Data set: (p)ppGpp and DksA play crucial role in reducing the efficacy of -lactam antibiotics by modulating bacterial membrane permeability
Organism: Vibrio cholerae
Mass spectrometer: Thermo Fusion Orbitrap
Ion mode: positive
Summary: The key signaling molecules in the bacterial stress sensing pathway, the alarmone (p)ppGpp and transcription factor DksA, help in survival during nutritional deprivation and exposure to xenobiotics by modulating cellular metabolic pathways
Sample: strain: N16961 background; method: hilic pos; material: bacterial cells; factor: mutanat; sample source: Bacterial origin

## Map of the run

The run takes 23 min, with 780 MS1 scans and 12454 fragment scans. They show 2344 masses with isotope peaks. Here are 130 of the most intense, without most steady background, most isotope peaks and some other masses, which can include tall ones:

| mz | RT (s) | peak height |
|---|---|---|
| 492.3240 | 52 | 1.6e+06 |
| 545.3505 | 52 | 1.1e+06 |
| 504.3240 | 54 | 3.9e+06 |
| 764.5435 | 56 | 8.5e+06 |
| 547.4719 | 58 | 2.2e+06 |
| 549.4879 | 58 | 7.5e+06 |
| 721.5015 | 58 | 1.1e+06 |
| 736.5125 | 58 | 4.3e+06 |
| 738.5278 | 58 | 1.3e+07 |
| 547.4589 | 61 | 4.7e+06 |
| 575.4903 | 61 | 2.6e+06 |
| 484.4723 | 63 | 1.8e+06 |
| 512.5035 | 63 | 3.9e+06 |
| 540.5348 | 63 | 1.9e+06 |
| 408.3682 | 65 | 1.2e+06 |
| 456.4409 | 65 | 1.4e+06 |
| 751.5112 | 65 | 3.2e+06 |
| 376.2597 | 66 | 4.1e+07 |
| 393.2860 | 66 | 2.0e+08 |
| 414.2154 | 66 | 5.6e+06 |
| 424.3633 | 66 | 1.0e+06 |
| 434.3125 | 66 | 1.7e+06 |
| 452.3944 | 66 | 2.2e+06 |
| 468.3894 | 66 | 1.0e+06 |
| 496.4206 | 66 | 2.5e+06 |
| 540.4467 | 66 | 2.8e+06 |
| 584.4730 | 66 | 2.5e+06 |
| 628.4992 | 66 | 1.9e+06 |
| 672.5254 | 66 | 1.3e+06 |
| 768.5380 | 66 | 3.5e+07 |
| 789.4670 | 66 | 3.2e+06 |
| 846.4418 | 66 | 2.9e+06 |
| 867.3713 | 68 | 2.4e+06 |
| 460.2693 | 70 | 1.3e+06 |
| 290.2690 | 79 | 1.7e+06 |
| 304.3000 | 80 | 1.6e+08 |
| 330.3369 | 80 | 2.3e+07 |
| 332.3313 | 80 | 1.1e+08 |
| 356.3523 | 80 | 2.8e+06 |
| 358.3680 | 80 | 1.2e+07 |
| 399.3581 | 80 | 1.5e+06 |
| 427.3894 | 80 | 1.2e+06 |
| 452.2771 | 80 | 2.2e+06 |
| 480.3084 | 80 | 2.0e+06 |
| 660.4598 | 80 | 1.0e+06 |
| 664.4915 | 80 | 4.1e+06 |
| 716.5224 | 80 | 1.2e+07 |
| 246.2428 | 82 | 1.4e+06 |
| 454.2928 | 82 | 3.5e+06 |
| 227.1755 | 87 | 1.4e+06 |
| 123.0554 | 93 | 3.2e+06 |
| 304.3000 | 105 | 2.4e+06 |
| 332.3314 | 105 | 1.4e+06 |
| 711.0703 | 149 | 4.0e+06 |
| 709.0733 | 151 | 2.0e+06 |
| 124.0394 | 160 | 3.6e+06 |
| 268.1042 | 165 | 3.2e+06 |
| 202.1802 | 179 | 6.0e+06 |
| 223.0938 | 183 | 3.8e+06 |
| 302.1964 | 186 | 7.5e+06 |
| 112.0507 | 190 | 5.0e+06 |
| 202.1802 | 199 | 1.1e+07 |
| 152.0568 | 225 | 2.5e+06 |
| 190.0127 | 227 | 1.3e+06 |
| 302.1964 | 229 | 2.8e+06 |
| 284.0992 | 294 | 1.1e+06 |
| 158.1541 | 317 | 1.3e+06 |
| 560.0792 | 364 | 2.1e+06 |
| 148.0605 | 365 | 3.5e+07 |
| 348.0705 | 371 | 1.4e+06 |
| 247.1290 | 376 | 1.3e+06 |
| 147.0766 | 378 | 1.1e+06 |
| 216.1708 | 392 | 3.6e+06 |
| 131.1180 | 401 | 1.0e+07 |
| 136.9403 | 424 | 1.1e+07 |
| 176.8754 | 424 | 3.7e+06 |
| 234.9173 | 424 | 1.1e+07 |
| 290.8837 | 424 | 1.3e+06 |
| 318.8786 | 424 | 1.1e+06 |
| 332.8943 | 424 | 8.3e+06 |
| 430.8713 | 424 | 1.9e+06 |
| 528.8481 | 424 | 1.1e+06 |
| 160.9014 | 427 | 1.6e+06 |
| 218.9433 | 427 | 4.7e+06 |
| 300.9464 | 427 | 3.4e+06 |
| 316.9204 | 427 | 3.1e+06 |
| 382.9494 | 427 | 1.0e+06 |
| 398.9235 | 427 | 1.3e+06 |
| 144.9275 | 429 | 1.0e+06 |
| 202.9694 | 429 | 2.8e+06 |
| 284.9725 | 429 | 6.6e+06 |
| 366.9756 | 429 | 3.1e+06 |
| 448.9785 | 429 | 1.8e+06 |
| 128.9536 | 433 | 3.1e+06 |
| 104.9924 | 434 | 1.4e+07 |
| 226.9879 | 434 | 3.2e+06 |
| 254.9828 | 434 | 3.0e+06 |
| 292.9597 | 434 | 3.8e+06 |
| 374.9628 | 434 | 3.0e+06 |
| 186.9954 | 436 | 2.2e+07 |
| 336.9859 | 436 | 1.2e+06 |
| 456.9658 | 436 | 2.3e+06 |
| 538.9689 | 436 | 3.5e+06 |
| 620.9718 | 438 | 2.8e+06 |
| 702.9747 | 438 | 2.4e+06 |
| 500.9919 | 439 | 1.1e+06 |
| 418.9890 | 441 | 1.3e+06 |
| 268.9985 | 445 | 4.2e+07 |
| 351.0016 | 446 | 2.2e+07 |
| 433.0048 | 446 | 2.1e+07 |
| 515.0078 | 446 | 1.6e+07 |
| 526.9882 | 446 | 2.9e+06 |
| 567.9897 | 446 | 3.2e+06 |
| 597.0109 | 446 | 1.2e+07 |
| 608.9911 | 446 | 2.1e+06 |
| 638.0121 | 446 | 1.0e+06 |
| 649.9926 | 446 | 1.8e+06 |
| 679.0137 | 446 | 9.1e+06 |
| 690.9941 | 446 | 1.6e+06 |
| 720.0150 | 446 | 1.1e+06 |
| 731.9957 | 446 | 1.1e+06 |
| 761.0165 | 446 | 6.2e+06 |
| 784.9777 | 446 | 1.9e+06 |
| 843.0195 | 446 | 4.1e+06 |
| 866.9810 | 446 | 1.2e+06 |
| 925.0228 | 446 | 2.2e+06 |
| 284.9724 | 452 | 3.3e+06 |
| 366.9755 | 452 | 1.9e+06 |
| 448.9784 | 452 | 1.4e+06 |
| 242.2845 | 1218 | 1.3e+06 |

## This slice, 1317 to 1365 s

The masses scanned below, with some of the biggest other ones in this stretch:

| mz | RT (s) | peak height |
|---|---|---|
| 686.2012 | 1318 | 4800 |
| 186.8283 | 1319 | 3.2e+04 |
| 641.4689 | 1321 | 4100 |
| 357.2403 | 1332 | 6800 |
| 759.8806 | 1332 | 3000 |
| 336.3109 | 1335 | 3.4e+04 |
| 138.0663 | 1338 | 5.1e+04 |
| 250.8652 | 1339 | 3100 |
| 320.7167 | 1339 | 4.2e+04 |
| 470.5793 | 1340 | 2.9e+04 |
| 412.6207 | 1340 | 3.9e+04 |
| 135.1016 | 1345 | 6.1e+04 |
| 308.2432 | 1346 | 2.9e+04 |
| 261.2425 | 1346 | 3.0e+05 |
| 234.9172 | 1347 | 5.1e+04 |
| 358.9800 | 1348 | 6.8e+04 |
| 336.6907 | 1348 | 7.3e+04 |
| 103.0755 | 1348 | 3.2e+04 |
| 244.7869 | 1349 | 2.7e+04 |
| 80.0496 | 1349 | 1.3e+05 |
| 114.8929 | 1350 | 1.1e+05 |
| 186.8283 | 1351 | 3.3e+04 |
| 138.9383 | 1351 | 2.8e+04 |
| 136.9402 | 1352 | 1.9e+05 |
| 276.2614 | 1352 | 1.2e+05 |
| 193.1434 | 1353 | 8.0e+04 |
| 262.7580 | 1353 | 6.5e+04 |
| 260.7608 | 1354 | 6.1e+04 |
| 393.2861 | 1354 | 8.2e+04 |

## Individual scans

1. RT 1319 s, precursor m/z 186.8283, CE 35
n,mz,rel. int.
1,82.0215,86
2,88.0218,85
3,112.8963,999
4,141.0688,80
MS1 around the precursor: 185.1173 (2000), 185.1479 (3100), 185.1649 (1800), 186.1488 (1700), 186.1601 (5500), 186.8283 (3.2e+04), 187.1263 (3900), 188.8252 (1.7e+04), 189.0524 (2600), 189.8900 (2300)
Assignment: Likely inorganic or metal-containing ion. This scan alone may not settle the call.

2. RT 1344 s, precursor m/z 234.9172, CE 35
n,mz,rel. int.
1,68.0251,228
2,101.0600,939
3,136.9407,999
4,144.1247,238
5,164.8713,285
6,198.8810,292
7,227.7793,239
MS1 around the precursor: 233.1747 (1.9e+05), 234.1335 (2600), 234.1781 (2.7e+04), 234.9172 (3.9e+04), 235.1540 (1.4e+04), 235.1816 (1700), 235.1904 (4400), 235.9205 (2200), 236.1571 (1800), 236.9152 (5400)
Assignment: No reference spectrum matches. No formula scored well. Precursor loses H3PO4 to 136.9407. The spectrum may be mixed.

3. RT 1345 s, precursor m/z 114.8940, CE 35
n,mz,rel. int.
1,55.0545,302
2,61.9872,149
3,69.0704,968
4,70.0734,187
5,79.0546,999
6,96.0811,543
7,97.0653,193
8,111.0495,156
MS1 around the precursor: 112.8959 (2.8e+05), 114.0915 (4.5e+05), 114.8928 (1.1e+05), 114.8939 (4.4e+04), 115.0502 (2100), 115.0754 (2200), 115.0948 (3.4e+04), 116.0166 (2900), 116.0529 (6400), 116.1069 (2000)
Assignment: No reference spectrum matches. No formula scored well.

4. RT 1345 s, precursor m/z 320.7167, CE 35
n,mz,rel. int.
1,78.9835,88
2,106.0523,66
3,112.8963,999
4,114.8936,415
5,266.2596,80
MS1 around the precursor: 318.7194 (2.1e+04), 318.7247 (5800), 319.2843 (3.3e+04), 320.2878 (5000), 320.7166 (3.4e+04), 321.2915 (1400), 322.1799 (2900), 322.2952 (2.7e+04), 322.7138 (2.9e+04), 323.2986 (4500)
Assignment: Likely inorganic or metal-containing ion. This scan alone may not settle the call.

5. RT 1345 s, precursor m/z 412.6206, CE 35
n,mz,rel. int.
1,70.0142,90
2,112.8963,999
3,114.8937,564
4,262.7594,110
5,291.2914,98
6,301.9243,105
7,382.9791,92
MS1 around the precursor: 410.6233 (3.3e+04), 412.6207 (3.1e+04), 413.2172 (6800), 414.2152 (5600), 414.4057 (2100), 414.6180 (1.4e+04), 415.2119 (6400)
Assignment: Likely inorganic or metal-containing ion. This scan alone may not settle the call.

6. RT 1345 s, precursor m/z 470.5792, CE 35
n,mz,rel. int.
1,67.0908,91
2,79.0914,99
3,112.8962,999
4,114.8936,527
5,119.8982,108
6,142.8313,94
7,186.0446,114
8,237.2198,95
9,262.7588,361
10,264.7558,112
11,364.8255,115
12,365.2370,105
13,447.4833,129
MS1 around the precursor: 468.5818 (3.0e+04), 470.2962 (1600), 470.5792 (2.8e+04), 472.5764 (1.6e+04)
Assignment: Likely inorganic or metal-containing ion.

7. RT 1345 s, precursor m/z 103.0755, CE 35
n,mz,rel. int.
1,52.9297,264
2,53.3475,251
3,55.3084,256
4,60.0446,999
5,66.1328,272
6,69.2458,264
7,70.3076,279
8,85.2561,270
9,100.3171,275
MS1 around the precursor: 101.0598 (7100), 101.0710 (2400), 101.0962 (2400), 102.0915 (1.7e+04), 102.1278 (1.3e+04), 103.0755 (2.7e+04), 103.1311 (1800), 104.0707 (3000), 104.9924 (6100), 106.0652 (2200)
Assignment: Tentative composition C5H11O2+. Some main peaks are unassigned, so the spectrum may be mixed.

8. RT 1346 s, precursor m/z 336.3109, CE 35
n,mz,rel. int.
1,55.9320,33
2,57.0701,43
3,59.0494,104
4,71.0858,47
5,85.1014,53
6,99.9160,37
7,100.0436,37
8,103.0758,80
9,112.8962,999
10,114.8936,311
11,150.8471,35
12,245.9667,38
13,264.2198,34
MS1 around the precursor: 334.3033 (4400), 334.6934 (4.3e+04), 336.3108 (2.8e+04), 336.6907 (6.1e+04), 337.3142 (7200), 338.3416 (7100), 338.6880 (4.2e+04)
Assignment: Tentative composition C18H42NO4+. Some main peaks are unassigned, so the spectrum may be mixed. The spectrum may be mixed.

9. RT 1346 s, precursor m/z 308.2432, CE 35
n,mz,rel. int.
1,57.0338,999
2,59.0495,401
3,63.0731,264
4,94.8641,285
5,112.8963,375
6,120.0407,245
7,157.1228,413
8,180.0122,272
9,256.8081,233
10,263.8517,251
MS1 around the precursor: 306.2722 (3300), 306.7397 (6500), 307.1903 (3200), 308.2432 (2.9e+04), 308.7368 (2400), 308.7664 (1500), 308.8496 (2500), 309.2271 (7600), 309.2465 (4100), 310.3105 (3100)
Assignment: Tentative composition C15H34NO5+.

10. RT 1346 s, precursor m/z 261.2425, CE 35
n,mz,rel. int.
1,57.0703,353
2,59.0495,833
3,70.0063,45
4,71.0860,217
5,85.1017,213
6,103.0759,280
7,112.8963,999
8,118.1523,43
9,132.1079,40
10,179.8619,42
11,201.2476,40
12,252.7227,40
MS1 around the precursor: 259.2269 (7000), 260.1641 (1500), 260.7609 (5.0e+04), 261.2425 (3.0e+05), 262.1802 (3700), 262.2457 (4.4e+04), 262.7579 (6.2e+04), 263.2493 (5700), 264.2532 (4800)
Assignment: C15H33O3+; most likely C15H32O3 as [M+H]+. No structure assigned. Class: Organooxygen compounds.
Possible structures for C15H32O3 [M+H]+ (probability):
0.45 1-[2-(2-methoxyethoxy)ethoxy]decane, CCCCCCCCCCOCCOCCOC
0.55 not listed
Peaks:
m/z 103.0759 C5H11O2+
m/z 85.1017 C6H13+
m/z 71.0860 C5H11+
m/z 59.0495 C3H7O+
m/z 57.0703 C4H9+

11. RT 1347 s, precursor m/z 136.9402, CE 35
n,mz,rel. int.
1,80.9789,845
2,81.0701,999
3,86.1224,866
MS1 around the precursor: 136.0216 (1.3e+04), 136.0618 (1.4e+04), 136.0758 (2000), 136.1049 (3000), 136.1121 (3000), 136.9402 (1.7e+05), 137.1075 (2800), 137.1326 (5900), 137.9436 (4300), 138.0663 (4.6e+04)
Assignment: Likely inorganic or metal-containing ion. This scan alone may not settle the call.

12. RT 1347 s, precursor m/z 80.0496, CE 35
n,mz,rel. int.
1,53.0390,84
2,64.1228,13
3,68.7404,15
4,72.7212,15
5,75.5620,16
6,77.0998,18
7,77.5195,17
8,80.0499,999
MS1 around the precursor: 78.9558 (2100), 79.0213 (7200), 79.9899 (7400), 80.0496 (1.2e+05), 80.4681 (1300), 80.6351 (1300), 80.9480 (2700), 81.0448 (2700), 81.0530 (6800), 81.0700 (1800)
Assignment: Composition C5H6N+; not identified further. This scan alone may not settle the call.

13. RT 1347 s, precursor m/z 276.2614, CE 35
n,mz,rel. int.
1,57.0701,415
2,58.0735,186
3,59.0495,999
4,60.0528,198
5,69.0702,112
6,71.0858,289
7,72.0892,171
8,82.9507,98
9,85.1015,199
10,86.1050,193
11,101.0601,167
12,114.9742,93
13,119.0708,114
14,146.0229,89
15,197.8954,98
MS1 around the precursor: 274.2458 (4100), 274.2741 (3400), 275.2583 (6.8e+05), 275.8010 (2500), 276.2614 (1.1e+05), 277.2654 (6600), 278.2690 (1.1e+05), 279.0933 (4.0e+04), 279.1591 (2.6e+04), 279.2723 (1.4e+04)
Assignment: C16H35O3+; most likely C16H34O3 as [M+H]+. No structure assigned. What was isolated is the M+1 isotope of that ion.

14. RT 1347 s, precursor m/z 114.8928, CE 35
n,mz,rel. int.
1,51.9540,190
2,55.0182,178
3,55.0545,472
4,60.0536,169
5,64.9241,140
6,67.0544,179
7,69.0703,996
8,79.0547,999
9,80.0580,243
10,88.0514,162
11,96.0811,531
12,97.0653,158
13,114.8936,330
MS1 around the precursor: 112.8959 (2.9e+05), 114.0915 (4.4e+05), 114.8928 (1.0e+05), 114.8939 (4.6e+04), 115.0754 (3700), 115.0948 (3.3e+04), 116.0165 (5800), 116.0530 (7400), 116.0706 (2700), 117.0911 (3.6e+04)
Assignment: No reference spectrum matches. No formula scored well.

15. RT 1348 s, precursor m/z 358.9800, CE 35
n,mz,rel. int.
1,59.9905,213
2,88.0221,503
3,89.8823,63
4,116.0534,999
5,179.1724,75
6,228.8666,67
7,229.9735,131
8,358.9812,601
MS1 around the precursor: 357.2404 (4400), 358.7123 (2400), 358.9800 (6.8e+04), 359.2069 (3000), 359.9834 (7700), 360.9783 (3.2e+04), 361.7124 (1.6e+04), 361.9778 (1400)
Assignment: Reads as aluminium adduct ion (AlC15H8O7S+).

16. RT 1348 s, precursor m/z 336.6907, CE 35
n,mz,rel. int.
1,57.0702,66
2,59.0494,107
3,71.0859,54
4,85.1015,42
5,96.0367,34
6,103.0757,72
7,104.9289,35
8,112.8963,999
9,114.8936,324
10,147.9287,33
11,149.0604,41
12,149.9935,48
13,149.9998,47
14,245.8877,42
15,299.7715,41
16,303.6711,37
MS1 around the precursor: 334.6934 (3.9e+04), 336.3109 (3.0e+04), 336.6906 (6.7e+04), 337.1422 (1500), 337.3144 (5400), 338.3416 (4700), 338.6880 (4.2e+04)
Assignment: Likely inorganic or metal-containing ion.

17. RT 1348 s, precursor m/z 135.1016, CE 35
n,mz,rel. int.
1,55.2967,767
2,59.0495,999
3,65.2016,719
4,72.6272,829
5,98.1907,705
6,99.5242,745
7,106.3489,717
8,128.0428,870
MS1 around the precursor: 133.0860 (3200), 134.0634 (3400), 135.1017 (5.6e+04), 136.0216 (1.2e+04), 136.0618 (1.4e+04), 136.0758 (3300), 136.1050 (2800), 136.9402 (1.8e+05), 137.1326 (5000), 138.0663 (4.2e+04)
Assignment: Composition C6H15O3+; not identified further. This scan alone may not settle the call. Some main peaks are unassigned, so the spectrum may be mixed.

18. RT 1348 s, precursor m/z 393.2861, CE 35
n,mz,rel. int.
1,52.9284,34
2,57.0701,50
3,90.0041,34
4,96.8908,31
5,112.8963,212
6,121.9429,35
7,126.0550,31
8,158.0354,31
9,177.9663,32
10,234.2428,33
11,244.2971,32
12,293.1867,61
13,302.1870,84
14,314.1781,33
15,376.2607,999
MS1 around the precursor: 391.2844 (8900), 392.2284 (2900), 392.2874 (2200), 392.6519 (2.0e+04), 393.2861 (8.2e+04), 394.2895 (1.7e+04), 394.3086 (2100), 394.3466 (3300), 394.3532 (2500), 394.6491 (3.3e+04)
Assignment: Tentative composition C21H37N4O3+. This scan alone may not settle the call.
Peaks:
m/z 376.2607 C21H34N3O3+
m/z 293.1867 C16H25N2O3+
m/z 57.0701 C4H9+

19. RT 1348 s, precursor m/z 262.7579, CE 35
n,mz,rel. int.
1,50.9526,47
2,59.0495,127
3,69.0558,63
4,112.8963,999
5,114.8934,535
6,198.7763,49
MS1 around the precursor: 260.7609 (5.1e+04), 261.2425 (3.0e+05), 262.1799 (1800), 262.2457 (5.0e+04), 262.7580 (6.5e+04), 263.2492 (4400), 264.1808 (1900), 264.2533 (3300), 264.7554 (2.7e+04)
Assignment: Likely inorganic or metal-containing ion. This scan alone may not settle the call.

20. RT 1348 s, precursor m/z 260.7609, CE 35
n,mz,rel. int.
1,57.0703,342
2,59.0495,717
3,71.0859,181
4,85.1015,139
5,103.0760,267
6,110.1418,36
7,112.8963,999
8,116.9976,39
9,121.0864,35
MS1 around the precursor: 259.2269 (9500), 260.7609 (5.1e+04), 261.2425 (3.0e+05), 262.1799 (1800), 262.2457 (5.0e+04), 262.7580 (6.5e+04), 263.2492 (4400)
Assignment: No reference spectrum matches. No formula scored well. The spectrum may be mixed.

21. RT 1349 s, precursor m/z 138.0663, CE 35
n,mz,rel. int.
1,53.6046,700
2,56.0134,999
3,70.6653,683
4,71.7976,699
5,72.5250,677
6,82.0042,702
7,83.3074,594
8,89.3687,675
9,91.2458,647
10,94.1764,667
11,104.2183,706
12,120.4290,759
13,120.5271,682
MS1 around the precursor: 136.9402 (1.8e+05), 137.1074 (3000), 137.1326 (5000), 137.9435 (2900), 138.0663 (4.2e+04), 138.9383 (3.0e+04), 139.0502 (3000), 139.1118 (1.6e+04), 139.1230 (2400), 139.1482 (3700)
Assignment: Composition C6H8N3O+; not identified further. This scan alone may not settle the call. Some main peaks are unassigned, so the spectrum may be mixed.

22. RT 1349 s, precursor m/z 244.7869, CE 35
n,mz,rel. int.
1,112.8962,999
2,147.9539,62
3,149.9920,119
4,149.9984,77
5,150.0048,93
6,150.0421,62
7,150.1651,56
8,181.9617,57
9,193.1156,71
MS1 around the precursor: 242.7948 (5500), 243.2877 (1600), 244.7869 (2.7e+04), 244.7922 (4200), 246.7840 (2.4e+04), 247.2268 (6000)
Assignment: Likely inorganic or metal-containing ion.

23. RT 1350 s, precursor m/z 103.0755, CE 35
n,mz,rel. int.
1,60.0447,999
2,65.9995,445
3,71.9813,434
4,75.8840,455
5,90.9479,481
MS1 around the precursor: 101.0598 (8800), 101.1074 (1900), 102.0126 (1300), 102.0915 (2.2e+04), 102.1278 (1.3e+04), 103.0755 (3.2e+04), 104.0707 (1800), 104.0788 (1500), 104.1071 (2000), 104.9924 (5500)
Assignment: C5H11O2+; most likely C5H10O2 as [M+H]+. No structure assigned. Some main peaks are unassigned, so the spectrum may be mixed.

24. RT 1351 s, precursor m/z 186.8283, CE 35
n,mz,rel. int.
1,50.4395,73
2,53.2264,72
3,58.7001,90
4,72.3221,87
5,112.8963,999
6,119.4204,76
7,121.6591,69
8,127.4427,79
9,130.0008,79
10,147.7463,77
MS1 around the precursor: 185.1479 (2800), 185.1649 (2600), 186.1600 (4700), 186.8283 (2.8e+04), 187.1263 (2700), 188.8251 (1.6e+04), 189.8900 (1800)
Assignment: Likely inorganic or metal-containing ion. This scan alone may not settle the call.

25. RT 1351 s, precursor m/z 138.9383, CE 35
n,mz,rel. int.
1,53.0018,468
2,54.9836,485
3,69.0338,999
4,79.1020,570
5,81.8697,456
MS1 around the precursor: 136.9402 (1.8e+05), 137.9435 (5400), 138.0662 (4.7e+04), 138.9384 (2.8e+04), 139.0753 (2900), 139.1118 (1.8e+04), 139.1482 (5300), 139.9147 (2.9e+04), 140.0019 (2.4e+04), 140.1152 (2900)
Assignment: Tentative composition C4HClNaS+. Some main peaks are unassigned, so the spectrum may be mixed. The spectrum may be mixed.

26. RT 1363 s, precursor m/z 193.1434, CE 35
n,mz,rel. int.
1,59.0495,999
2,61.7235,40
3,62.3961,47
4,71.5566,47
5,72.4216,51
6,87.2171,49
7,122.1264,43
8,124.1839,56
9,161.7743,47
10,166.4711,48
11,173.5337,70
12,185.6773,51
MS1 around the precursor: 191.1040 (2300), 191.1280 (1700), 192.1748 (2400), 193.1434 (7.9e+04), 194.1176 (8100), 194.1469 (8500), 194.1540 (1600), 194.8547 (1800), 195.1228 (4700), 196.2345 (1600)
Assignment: C9H21O4+; most likely C9H20O4 as [M+H]+. No structure assigned. Class: Organooxygen compounds. This scan alone may not settle the call.
Possible structures for C9H20O4 [M+H]+ (probability):
0.17 2-[2-(2-hydroxypropoxy)propoxy]propan-1-ol, CC(O)COC(C)COC(C)CO
0.09 1-[2-(2-hydroxypropoxy)propoxy]propan-2-ol, CC(O)COCC(C)OCC(C)O
0.06 3-[3-(3-hydroxypropoxy)propoxy]propan-1-ol, OCCCOCCCOCCCO
0.68 not listed
Peaks:
m/z 59.0495 C3H7O+

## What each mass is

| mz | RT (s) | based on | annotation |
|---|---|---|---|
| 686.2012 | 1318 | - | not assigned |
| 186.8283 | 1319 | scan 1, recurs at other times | probably an inorganic or metal-containing ion (perhaps background, or a peak's tail) |
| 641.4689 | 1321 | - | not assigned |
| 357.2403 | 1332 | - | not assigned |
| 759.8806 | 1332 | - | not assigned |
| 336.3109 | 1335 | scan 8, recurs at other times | tentatively C18H42NO4+ (the spectrum may be mixed) (perhaps background, or a peak's tail) |
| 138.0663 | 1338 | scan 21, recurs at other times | probably C6H8N3O+ (the spectrum may be mixed) (perhaps background, or a peak's tail) |
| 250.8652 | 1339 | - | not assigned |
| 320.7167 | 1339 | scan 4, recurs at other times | probably an inorganic or metal-containing ion (perhaps background, or a peak's tail) |
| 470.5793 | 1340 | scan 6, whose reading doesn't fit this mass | not assigned |
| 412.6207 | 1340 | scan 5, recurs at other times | probably an inorganic or metal-containing ion (perhaps background, or a peak's tail) |
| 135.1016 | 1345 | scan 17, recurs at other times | probably C6H15O3+ (the spectrum may be mixed) (perhaps background, or a peak's tail) |
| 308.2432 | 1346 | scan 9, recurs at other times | tentatively C15H34NO5+ (perhaps background, or a peak's tail) |
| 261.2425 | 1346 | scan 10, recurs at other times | probably C15H32O3 [M+H]+ (perhaps background, or a peak's tail) |
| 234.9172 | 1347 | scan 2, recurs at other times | not assigned (perhaps background, or a peak's tail) |
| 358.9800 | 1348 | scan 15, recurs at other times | probably an aluminium adduct ion (perhaps background, or a peak's tail) |
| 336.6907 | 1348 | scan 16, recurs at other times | probably an inorganic or metal-containing ion (perhaps background, or a peak's tail) |
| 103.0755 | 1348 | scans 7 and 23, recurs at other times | probably C5H10O2 [M+H]+ (the spectrum may be mixed) (perhaps background, or a peak's tail) |
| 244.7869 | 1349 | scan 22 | probably an inorganic or metal-containing ion |
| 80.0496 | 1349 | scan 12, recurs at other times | probably C5H6N+ (perhaps background, or a peak's tail) |
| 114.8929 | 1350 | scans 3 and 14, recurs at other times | not assigned (perhaps background, or a peak's tail) |
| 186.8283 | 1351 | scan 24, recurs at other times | probably an inorganic or metal-containing ion (perhaps background, or a peak's tail) |
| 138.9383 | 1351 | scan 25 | tentatively C4HClNaS+ (the spectrum may be mixed) |
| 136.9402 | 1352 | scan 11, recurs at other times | probably an inorganic or metal-containing ion (perhaps background, or a peak's tail) |
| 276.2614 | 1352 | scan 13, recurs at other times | perhaps an isotope peak of C16H35O3+ (perhaps background, or a peak's tail) |
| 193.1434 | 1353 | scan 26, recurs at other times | probably C9H20O4 [M+H]+ (perhaps background, or a peak's tail) |
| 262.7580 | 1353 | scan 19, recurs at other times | probably an inorganic or metal-containing ion (perhaps background, or a peak's tail) |
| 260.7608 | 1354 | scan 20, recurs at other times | not assigned (perhaps background, or a peak's tail) |
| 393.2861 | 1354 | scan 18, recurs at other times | tentatively C21H37N4O3+ (perhaps background, or a peak's tail) |